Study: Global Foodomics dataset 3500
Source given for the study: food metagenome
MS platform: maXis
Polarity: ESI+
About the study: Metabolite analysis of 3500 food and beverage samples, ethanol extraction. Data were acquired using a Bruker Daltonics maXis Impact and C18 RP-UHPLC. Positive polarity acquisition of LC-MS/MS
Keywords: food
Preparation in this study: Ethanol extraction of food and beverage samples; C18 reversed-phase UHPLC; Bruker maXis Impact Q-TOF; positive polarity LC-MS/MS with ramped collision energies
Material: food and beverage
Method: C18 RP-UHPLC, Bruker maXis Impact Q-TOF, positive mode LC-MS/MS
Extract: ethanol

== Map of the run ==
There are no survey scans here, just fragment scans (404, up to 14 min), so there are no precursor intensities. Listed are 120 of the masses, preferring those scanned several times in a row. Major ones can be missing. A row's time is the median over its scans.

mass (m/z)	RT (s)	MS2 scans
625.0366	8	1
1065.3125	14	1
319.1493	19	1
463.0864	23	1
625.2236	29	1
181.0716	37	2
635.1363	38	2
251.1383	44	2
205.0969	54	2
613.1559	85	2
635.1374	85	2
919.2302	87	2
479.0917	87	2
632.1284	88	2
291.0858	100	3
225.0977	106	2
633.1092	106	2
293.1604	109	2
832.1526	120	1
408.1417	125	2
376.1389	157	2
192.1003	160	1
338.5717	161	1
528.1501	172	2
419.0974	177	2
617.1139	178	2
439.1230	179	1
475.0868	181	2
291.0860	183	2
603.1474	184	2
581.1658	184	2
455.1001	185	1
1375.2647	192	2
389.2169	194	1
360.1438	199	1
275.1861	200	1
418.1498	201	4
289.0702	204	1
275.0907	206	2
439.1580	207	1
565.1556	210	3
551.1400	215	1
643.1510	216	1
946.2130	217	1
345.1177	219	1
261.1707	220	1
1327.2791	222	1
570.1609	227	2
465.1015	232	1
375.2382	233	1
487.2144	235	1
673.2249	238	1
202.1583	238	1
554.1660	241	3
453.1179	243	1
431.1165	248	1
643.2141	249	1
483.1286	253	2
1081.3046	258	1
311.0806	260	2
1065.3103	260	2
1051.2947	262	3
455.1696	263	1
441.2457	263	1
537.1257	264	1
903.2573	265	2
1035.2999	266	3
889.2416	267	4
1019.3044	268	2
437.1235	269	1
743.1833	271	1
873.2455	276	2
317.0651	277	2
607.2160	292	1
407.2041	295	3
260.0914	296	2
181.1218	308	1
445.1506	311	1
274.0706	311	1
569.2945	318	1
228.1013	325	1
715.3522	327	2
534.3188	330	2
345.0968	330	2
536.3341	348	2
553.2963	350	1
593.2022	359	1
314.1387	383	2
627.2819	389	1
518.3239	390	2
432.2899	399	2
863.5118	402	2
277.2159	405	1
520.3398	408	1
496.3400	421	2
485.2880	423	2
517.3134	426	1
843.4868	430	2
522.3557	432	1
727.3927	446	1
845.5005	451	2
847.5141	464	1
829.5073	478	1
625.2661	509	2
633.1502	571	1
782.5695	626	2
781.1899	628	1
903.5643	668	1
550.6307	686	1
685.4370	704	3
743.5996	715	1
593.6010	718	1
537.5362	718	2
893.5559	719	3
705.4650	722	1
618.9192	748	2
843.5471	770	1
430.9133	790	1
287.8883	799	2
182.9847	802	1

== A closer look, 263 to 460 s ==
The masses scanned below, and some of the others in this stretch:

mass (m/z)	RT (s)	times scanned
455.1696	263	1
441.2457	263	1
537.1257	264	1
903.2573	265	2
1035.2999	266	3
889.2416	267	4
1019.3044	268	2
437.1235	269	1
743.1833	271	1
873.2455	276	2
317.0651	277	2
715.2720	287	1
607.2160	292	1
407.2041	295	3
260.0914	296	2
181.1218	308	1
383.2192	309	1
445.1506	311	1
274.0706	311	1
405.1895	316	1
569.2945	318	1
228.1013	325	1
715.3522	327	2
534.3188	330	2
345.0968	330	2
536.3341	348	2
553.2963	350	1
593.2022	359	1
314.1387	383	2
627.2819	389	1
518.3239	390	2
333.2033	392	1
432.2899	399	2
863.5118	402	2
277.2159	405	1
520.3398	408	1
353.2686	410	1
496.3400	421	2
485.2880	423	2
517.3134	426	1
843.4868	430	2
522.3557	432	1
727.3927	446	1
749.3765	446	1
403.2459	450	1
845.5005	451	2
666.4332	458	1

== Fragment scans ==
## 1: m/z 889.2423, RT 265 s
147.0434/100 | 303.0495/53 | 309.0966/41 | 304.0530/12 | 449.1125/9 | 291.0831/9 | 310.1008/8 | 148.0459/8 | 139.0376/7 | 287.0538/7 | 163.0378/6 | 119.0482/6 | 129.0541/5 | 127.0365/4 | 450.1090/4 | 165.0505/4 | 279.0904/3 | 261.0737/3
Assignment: Level 3: C41H44O22 | [M+H]+ | camelliquercetiside C or isomer | CC1OC(OCC2OC(Oc3c(-c4ccc(O)c(O)c4)oc4cc(O)cc(O)c4c3=O)C(OC(=O)C=Cc3ccc(O)cc3)C(OC3OCC(O)C(O)C3O)C2O)C(O)C(O)C1O. Belongs to Phenylpropanoids and polyketides > Flavonoids.
Peak assignments:
- 119.0482 = C8H7O+
- 129.0541 = C6H9O3+
- 147.0434 = C9H7O2+
- 287.0538 = C15H11O6+
- 303.0495 = C15H11O7+
- 309.0966 = C15H17O7+

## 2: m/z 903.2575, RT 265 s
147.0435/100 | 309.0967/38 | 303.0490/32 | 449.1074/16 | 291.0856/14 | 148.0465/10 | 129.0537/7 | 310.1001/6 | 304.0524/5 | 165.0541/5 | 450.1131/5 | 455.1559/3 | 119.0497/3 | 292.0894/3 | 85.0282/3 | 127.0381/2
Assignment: Composition C42H47O22+; not identified further. Estimated probability 0.99. Class: Flavonoids.
Peak assignments:
- 129.0537 = C6H9O3+
- 147.0435 = C9H7O2+
- 165.0541 = C9H9O3+
- 291.0856 = C15H15O6+
- 303.0490 = C15H11O7+
- 309.0967 = C15H17O7+
- 449.1074 = C21H21O11+

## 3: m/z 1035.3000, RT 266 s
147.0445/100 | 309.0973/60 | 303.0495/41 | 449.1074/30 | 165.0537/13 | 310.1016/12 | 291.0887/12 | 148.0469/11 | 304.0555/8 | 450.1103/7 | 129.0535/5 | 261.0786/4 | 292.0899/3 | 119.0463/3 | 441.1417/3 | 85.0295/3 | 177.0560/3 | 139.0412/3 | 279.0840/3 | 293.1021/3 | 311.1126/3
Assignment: Composition C47H55O26+; not identified further. Estimated probability 0.98. Class: Flavonoids.
Peak assignments:
- 129.0535 = C6H9O3+
- 147.0445 = C9H7O2+
- 165.0537 = C9H9O3+
- 303.0495 = C15H11O7+
- 309.0973 = C15H17O7+
- 449.1074 = C21H21O11+

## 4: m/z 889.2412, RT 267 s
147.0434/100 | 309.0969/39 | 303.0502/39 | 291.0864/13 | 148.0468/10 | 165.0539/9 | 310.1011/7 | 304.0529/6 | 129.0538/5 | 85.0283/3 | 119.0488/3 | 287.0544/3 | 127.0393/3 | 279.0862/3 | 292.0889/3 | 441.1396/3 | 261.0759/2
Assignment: Putatively camelliquercetiside C (C41H44O22, [M+H]+): CC1OC(OCC2OC(Oc3c(-c4ccc(O)c(O)c4)oc4cc(O)cc(O)c4c3=O)C(OC(=O)C=Cc3ccc(O)cc3)C(OC3OCC(O)C(O)C3O)C2O)C(O)C(O)C1O A positional isomer or stereoisomer could give the same spectrum. (Phenylpropanoids and polyketides / Flavonoids).
Peak assignments:
- 119.0488 = C8H7O+
- 127.0393 = C6H7O3+
- 129.0538 = C6H9O3+
- 147.0434 = C9H7O2+
- 165.0539 = C9H9O3+
- 261.0759 = C14H13O5+
- 279.0862 = C14H15O6+
- 287.0544 = C15H11O6+
- 291.0864 = C15H15O6+
- 303.0502 = C15H11O7+
- 309.0969 = C15H17O7+
- 441.1396 = C20H25O11+

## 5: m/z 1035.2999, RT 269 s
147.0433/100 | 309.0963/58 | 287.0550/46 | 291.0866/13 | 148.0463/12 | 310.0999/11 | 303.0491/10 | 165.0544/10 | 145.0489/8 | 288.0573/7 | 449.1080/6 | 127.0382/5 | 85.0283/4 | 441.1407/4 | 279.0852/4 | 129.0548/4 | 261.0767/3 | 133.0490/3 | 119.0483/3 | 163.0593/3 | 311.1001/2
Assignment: Tentatively CC1OC(OCC2OC(Oc3c(-c4ccc(O)cc4)oc4cc(O)cc(O)c4c3=O)C(OC(=O)C=Cc3ccc(O)cc3)C(OC3OCC(O)C(O)C3O)C2O)C(O)C(OC2OC(CO)C(O)C(O)C2O)C1O or a related isomer (C47H54O26, [M+H]+). Estimated probability 0.53. Class: Flavonoids.
Ranked candidates for C47H54O26 [M+H]+:
- CC1OC(OCC2OC(Oc3c(-c4ccc(O)cc4)oc4cc(O)cc(O)c4c3=O)C(OC(=O)C=Cc3ccc(O)cc3)C(OC3OCC(O)C(O)C3O)C2O)C(O)C(OC2OC(CO)C(O)C(O)C2O)C1O 0.40
- CC1OC(OCC2OC(Oc3c(-c4ccc(O)cc4)oc4cc(O)cc(O)c4c3=O)C(OC(=O)C=Cc3ccc(O)cc3)C(OC3OC(CO)C(O)C(O)C3O)C2O)C(O)C(OC2OCC(O)C(O)C2O)C1O (in silico) 0.04
- something else 0.56
Peak assignments:
- 85.0283 = C4H5O2+
- 127.0382 = C6H7O3+
- 145.0489 = C6H9O4+
- 147.0433 = C9H7O2+
- 165.0544 = C9H9O3+
- 279.0852 = C14H15O6+
- 287.0550 = C15H11O6+
- 291.0866 = C15H15O6+
- 303.0491 = C15H11O7+
- 309.0963 = C15H17O7+
- 449.1080 = C21H21O11+

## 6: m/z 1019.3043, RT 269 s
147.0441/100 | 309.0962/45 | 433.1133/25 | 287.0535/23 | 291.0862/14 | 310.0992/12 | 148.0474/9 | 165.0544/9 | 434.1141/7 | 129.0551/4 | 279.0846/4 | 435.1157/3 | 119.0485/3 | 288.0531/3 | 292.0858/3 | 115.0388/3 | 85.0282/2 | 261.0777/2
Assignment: Composition C47H55O25+; not identified further. Estimated probability 0.99. Class: Flavonoids.
Peak assignments:
- 129.0551 = C6H9O3+
- 147.0441 = C9H7O2+
- 165.0544 = C9H9O3+
- 287.0535 = C15H11O6+
- 291.0862 = C15H15O6+
- 309.0962 = C15H17O7+
- 433.1133 = C21H21O10+

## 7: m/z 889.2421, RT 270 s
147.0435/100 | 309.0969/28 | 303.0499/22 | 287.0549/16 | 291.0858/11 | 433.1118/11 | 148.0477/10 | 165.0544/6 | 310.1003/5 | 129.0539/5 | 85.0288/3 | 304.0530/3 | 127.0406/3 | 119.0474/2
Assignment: Level 3: C41H44O22 | [M+H]+ | camelliquercetiside C or isomer | CC1OC(OCC2OC(Oc3c(-c4ccc(O)c(O)c4)oc4cc(O)cc(O)c4c3=O)C(OC(=O)C=Cc3ccc(O)cc3)C(OC3OCC(O)C(O)C3O)C2O)C(O)C(O)C1O. (Flavonoids).
Peak assignments:
- 129.0539 = C6H9O3+
- 147.0435 = C9H7O2+
- 165.0544 = C9H9O3+
- 287.0549 = C15H11O6+
- 291.0858 = C15H15O6+
- 303.0499 = C15H11O7+
- 309.0969 = C15H17O7+
- 433.1118 = C21H21O10+

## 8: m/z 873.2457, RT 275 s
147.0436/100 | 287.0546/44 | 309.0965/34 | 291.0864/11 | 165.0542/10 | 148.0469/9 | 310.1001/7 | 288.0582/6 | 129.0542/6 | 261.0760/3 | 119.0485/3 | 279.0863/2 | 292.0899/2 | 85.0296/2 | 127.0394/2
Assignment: [M+H]+, C41H44O21, Oc1cc(O)cc2oc(-c3ccc(O)cc3)c(OC3OC(COC4OC(C)C(O)C(O)C4O)C(O)C(OC4OCC(O)C(O)C4O)C3OC(=O)C=Cc3ccc(O)cc3)c(=O)c12, camellikaempferoside A [level 2] Isomers are not excluded. Belongs to Flavonoids.
Peak assignments:
- 119.0485 = C8H7O+
- 127.0394 = C6H7O3+
- 129.0542 = C6H9O3+
- 147.0436 = C9H7O2+
- 165.0542 = C9H9O3+
- 261.0760 = C14H13O5+
- 279.0863 = C14H15O6+
- 287.0546 = C15H11O6+
- 291.0864 = C15H15O6+
- 309.0965 = C15H17O7+

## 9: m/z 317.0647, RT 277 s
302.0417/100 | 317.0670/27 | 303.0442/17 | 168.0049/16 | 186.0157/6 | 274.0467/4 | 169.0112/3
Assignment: Composition C16H13O7+; not identified further. Estimated probability 1.00. Class: Flavonoids.
Peak assignments:
- 168.0049 = C7H4O5+•
- 302.0417 = C15H10O7+•
- 317.0670 = C16H13O7+ precursor

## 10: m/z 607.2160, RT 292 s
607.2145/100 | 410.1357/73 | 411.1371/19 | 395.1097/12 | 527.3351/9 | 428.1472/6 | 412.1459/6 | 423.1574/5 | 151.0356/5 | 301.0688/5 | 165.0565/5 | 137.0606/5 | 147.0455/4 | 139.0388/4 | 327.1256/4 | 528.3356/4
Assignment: Likely formula C31H36O11 ([M+Na]+, ion C31H36NaO11+). Estimated probability 0.91.
Ranked candidates for C31H36O11 [M+Na]+:
- buddlenol B, COc1cc(C(O)C(CO)Oc2c(OC)cc(C3Oc4c(OC)cc(C=CCO)cc4C3CO)cc2OC)ccc1O 0.25
- Hedyotol C, COc1cc(C(O)C(CO)Oc2c(OC)cc(C3OCC4C(c5ccc(O)c(OC)c5)OCC34)cc2OC)ccc1O 0.23
- something else 0.52
Peak assignments:
- 139.0388 = C7H7O3+
- 151.0356 = C6H8NaO3+
- 327.1256 = C12H23O10+
- 410.1357 = C23H22O7+•
- 607.2145 = C31H36NaO11+ precursor

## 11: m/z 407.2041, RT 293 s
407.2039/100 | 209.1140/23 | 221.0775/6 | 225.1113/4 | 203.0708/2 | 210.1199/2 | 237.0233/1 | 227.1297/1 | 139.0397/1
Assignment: Likely formula C20H32O7 ([M+Na]+, ion C20H32NaO7+). Estimated probability 0.97.
Peak assignments:
- 139.0397 = C7H7O3+
- 203.0708 = C12H11O3+
- 209.1140 = C10H18NaO3+
- 221.0775 = C10H14NaO4+
- 225.1113 = C12H17O4+
- 407.2039 = C20H32NaO7+ precursor

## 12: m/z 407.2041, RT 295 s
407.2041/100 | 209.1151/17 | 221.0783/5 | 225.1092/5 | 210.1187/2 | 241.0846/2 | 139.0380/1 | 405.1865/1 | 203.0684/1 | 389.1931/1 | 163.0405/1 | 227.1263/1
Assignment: Likely formula C20H32O7 ([M+Na]+, ion C20H32NaO7+). Estimated probability 0.96.
Peak assignments:
- 139.0380 = C7H7O3+
- 221.0783 = C10H14NaO4+
- 225.1092 = C10H18NaO4+
- 389.1931 = C20H30NaO6+ (H2O lost)
- 407.2041 = C20H32NaO7+ precursor

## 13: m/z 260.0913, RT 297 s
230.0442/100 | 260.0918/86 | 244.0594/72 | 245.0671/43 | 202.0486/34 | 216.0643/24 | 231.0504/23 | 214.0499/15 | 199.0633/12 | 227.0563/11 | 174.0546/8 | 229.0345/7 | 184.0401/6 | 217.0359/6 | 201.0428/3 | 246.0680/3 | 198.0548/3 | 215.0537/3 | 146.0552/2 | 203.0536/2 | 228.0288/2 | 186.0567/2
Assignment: [M+H]+ of C14H13NO4. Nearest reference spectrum Kokusaginine, COc1cc2nc3occc3c(OC)c2cc1OC; the fit is partial, so an isomer is as likely. Belongs to Organoheterocyclic compounds > Quinolines and derivatives.
Peak assignments:
- 174.0546 = C10H8NO2+ (C4H6O2 lost)
- 198.0548 = C12H8NO2+ (C2H6O2 lost)
- 199.0633 = C12H9NO2+•
- 202.0486 = C11H8NO3+ (C3H6O lost)
- 214.0499 = C12H8NO3+ (C2H6O lost)
- 216.0643 = C12H10NO3+ (C2H4O lost)
- 230.0442 = C12H8NO4+ (C2H6 lost)
- 244.0594 = C13H10NO4+ (CH4 lost)
- 260.0918 = C14H14NO4+ precursor

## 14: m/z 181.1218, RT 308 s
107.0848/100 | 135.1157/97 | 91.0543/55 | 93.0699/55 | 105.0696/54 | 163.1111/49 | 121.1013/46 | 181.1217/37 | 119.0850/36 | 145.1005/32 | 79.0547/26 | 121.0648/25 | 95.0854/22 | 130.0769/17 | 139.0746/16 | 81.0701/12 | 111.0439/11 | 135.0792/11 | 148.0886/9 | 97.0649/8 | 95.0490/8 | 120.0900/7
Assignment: Likely Dihydroactinidiolide, CC1(C)CCCC2(C)OC(=O)C=C12 (C11H16O2, [M+H]+). Estimated probability 0.80. Class: Benzofurans.
Ranked candidates for C11H16O2 [M+H]+:
- Dihydroactinidiolide, CC1(C)CCCC2(C)OC(=O)C=C12 0.80
- something else 0.20
Peak assignments:
- 79.0547 = C6H7+
- 81.0701 = C6H9+
- 91.0543 = C7H7+ (C4H10O2 lost)
- 93.0699 = C7H9+ (C4H8O2 lost)
- 95.0490 = C6H7O+ (C5H10O lost)
- 95.0854 = C7H11+ (C4H6O2 lost)
- 97.0649 = C6H9O+ (C5H8O lost)
- 105.0696 = C8H9+ (C3H8O2 lost)
- 107.0848 = C8H11+ (C3H6O2 lost)
- 111.0439 = C6H7O2+ (C5H10 lost)
- 119.0850 = C9H11+ (C2H6O2 lost)
- 121.0648 = C8H9O+ (C3H8O lost)
- 121.1013 = C9H13+ (C2H4O2 lost)
- 130.0769 = C10H10+•
- 135.0792 = C9H11O+ (C2H6O lost)
- 135.1157 = C10H15+ (CH2O2 lost)
- 139.0746 = C8H11O2+ (C3H6 lost)
- 145.1005 = C11H13+ (2 H2O lost)
- 163.1111 = C11H15O+ (H2O lost)
- 181.1217 = C11H17O2+ precursor

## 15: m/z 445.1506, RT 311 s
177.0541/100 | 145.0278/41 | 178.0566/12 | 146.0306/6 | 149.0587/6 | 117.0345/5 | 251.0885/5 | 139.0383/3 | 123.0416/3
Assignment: [M+H]+ of C23H24O9; best candidate, uncertain: Diferuloyl glycerol, COc1cc(C=CC(=O)OCC(O)COC(=O)C=Cc2ccc(O)c(OC)c2)ccc1O. Estimated probability 0.61. Class: Cinnamic acids and derivatives.
Ranked candidates for C23H24O9 [M+H]+:
- Diferuloyl glycerol, COc1cc(C=CC(=O)OCC(O)COC(=O)C=Cc2ccc(O)c(OC)c2)ccc1O 0.61
- 1,2-diferuloyl-glycerol, COc1cc(C=CC(=O)OCC(CO)OC(=O)C=Cc2ccc(O)c(OC)c2)ccc1O 0.26
- something else 0.13
Peak assignments:
- 145.0278 = C9H5O2+
- 149.0587 = C9H9O2+
- 177.0541 = C10H9O3+

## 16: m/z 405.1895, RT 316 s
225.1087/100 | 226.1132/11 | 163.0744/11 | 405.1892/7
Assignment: Composition C22H29O7+; not identified further. This scan alone may not settle the call. Much of the strong signal is not assigned to this ion.

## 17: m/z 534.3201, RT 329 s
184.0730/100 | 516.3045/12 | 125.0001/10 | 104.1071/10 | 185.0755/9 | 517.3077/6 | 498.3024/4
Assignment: A weak lead: LPC 18:3;O, C26H48NO8P, [M+H]+. Estimated probability 0.50.
Peak assignments:
- 104.1071 = C5H14NO+
- 125.0001 = C2H6O4P+
- 184.0730 = C5H15NO4P+
- 516.3045 = C26H47NO7P+ (H2O lost)

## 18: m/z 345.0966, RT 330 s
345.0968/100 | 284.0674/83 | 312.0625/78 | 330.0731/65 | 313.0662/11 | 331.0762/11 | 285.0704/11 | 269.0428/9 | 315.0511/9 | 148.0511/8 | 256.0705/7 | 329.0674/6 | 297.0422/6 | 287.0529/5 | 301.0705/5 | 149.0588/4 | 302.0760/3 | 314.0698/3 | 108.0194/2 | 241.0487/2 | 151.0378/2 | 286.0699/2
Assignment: Likely formula C18H16O7 ([M+H]+, ion C18H17O7+). Estimated probability 1.00. Class: Flavonoids.
Ranked candidates for C18H16O7 [M+H]+:
- Cirsilineol, COc1cc(-c2cc(=O)c3c(O)c(OC)c(OC)cc3o2)ccc1O 0.50
- Eupatorin, COc1ccc(-c2cc(=O)c3c(O)c(OC)c(OC)cc3o2)cc1O 0.31
- something else 0.19
Peak assignments:
- 149.0588 = C9H9O2+
- 269.0428 = C15H9O5+ (C3H8O2 lost)
- 284.0674 = C16H12O5+•
- 287.0529 = C15H11O6+ (C3H6O lost)
- 301.0705 = C16H13O6+ (C2H4O lost)
- 312.0625 = C17H12O6+•
- 315.0511 = C16H11O7+ (C2H6 lost)
- 330.0731 = C17H14O7+•
- 345.0968 = C18H17O7+ precursor

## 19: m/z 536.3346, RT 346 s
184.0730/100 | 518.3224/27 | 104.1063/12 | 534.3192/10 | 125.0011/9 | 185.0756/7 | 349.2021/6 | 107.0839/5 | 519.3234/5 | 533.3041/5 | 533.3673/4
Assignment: Likely formula C26H50NO8P ([M+H]+, ion C26H51NO8P+). Estimated probability 0.78. Class: Glycerophospholipids.
Peak assignments:
- 104.1063 = C5H14NO+
- 184.0730 = C5H15NO4P+
- 518.3224 = C26H49NO7P+ (H2O lost)

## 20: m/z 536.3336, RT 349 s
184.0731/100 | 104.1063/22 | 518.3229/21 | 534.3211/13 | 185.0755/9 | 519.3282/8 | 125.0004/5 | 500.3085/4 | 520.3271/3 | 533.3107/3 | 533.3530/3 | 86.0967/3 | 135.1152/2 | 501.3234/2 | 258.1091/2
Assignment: Likely formula C26H50NO8P ([M+H]+, ion C26H51NO8P+). Estimated probability 0.79. Class: Glycerophospholipids.
Peak assignments:
- 104.1063 = C5H14NO+
- 125.0004 = C2H6O4P+
- 184.0731 = C5H15NO4P+
- 518.3229 = C26H49NO7P+ (H2O lost)

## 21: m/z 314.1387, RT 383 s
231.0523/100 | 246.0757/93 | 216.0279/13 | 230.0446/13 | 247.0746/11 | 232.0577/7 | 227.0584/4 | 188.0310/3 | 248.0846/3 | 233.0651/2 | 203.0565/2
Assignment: Likely formula C18H19NO4 ([M+H]+, ion C18H20NO4+). Estimated probability 1.00. Class: Quinolines and derivatives.
Ranked candidates for C18H19NO4 [M+H]+:
- 7-Isopentenyloxy-gamma-fagarine, COc1c2ccoc2nc2c(OC)c(OCC=C(C)C)ccc12 0.25
- COc1ccc2c(OC)c3ccoc3nc2c1OCC=C(C)C 0.08
- COc1cc(OCC=C(C)C)c2nc3occc3c(OC)c2c1 0.05
- Perfamine, COc1c2c(nc3occc13)C(CC=C(C)C)(OC)C(=O)C=C2 0.03
- something else 0.59
Peak assignments:
- 216.0279 = C11H6NO4+ (C7H14 lost)
- 230.0446 = C12H8NO4+ (C6H12 lost)
- 231.0523 = C12H9NO4+•
- 246.0757 = C13H12NO4+ (C5H8 lost)
- 247.0746 = C17H11O2+

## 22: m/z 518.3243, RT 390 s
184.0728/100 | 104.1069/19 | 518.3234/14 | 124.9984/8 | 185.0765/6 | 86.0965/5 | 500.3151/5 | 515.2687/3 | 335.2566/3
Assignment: Fragments are those of a lysophosphatidylcholine. Mass fits LPC 18:3, C26H48NO7P, as [M+H]+.
Peak assignments:
- 86.0965 = C5H12N+
- 104.1069 = C5H14NO+
- 124.9984 = C2H6O4P+
- 184.0728 = C5H15NO4P+
- 500.3151 = C26H47NO6P+ (H2O lost)
- 518.3234 = C26H49NO7P+ precursor

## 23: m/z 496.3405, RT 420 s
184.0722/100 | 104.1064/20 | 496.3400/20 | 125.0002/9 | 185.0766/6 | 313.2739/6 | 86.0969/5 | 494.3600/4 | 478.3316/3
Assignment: Level 3: LPC 16:0 | C24H50NO7P | [M+H]+. The spectrum gives chain length, not branching or attachment site.
Peak assignments:
- 86.0969 = C5H12N+
- 104.1064 = C5H14NO+
- 125.0002 = C2H6O4P+
- 184.0722 = C5H15NO4P+
- 313.2739 = C19H37O3+
- 496.3400 = C24H51NO7P+ precursor

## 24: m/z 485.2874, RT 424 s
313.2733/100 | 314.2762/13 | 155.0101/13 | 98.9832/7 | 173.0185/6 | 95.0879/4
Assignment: A weak lead: LPG 16:0, C22H45O9P, [M+H]+. Estimated probability 0.69.
Peak assignments:
- 98.9832 = H4O4P+
- 155.0101 = C3H8O5P+
- 313.2733 = C19H37O3+

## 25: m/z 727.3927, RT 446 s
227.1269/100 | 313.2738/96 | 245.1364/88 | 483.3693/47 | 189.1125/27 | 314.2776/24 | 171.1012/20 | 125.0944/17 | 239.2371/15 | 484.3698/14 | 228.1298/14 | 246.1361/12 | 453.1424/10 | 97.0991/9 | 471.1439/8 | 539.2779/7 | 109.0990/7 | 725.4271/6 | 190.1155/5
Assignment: A weak lead: SQDG 25:1;O2, C34H62O14S, [M+H]+. Estimated probability 0.53.
Peak assignments:
- 171.1012 = C9H15O3+
- 189.1125 = C9H17O4+
- 227.1269 = C12H19O4+
- 239.2371 = C16H31O+
- 313.2738 = C19H37O3+
- 453.1424 = C18H29O11S+
- 483.3693 = C28H51O6+

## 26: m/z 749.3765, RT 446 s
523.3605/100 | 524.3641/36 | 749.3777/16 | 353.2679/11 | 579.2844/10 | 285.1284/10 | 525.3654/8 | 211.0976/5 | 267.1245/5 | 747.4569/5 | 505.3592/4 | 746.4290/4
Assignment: Elutes with scan 25, and together they fit one molecule, C34H62O14S, as [M+H]+ there and [M+Na]+ here. A weak lead: SQDG 25:1;O2, C34H62O14S, [M+Na]+. Another ion of the same compound would help confirm this. Estimated probability 0.73.
Peak assignments:
- 267.1245 = C11H23O5S+
- 579.2844 = C27H47O11S+
- 749.3777 = C34H62NaO14S+ precursor

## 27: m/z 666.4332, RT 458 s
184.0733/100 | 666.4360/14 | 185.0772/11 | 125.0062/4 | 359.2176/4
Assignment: Likely formula C33H64NO10P ([M+H]+, ion C33H65NO10P+). Estimated probability 0.80. Class: Glycerophospholipids.
Peak assignments:
- 184.0733 = C5H15NO4P+
- 359.2176 = C15H36O7P+
- 666.4360 = C33H65NO10P+ precursor

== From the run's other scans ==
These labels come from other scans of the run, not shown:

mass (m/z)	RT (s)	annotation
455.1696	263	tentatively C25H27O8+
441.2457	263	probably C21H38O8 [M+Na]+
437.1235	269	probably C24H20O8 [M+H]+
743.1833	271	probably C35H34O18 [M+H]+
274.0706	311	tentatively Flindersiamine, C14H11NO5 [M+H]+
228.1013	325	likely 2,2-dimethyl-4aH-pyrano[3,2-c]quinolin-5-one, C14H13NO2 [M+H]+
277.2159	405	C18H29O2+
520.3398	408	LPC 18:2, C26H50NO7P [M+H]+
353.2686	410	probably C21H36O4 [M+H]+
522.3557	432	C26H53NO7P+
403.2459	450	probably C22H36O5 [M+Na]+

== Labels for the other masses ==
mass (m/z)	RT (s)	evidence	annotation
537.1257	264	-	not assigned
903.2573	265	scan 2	C42H47O22+
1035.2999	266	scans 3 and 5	tentatively CC1OC(OCC2OC(Oc3c(-c4ccc(O)cc4)oc4cc(O)cc(O)c4c3=O)C(OC(=O)C=Cc3ccc(O)cc3)C(OC3OCC(O)C(O)C3O)C2O)C(O)C(OC2OC(CO)C(O)C(O)C2O)C1O or an isomer, C47H54O26 [M+H]+
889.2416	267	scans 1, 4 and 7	putatively camelliquercetiside C or an isomer, C41H44O22 [M+H]+
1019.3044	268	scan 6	C47H55O25+
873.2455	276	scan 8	putatively camellikaempferoside A or an isomer, C41H44O21 [M+H]+
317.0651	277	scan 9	C16H13O7+
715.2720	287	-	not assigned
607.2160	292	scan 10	probably C31H36O11 [M+Na]+
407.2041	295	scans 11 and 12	probably C20H32O7 [M+Na]+
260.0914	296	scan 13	tentatively Kokusaginine or an isomer, C14H13NO4 [M+H]+
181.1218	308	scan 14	likely Dihydroactinidiolide, C11H16O2 [M+H]+
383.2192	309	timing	probably [2M+Na]+ of the molecule that gives 181.1218 (likely Dihydroactinidiolide)
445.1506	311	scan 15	tentatively Diferuloyl glycerol, C23H24O9 [M+H]+
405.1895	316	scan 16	probably C22H29O7+ (the spectrum may be mixed)
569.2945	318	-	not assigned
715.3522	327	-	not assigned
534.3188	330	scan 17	tentatively LPC 18:3;O, C26H48NO8P [M+H]+
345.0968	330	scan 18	probably C18H16O7 [M+H]+
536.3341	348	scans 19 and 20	probably C26H50NO8P [M+H]+
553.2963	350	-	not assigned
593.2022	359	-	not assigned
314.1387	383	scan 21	probably C18H19NO4 [M+H]+
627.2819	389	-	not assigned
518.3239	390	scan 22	LPC 18:3, C26H48NO7P [M+H]+
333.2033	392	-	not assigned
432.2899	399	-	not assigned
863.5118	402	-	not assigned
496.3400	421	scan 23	LPC 16:0, C24H50NO7P [M+H]+
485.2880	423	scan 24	tentatively LPG 16:0, C22H45O9P [M+H]+
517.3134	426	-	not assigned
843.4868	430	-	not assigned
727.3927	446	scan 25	tentatively SQDG 25:1;O2, C34H62O14S [M+H]+
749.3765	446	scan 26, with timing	probably [M+Na]+ of the molecule that gives 727.3927 (tentatively SQDG 25:1;O2)
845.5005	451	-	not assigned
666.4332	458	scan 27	probably C33H64NO10P [M+H]+

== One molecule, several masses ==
- At 308 s, 2 masses probably come from one molecule, likely Dihydroactinidiolide (C11H16O2): 181.1218 [M+H]+ and 383.2192 [2M+Na]+.
- At 446 s, 2 masses probably come from one molecule, tentatively SQDG 25:1;O2 (C34H62O14S): 727.3927 [M+H]+ and 749.3765 [M+Na]+.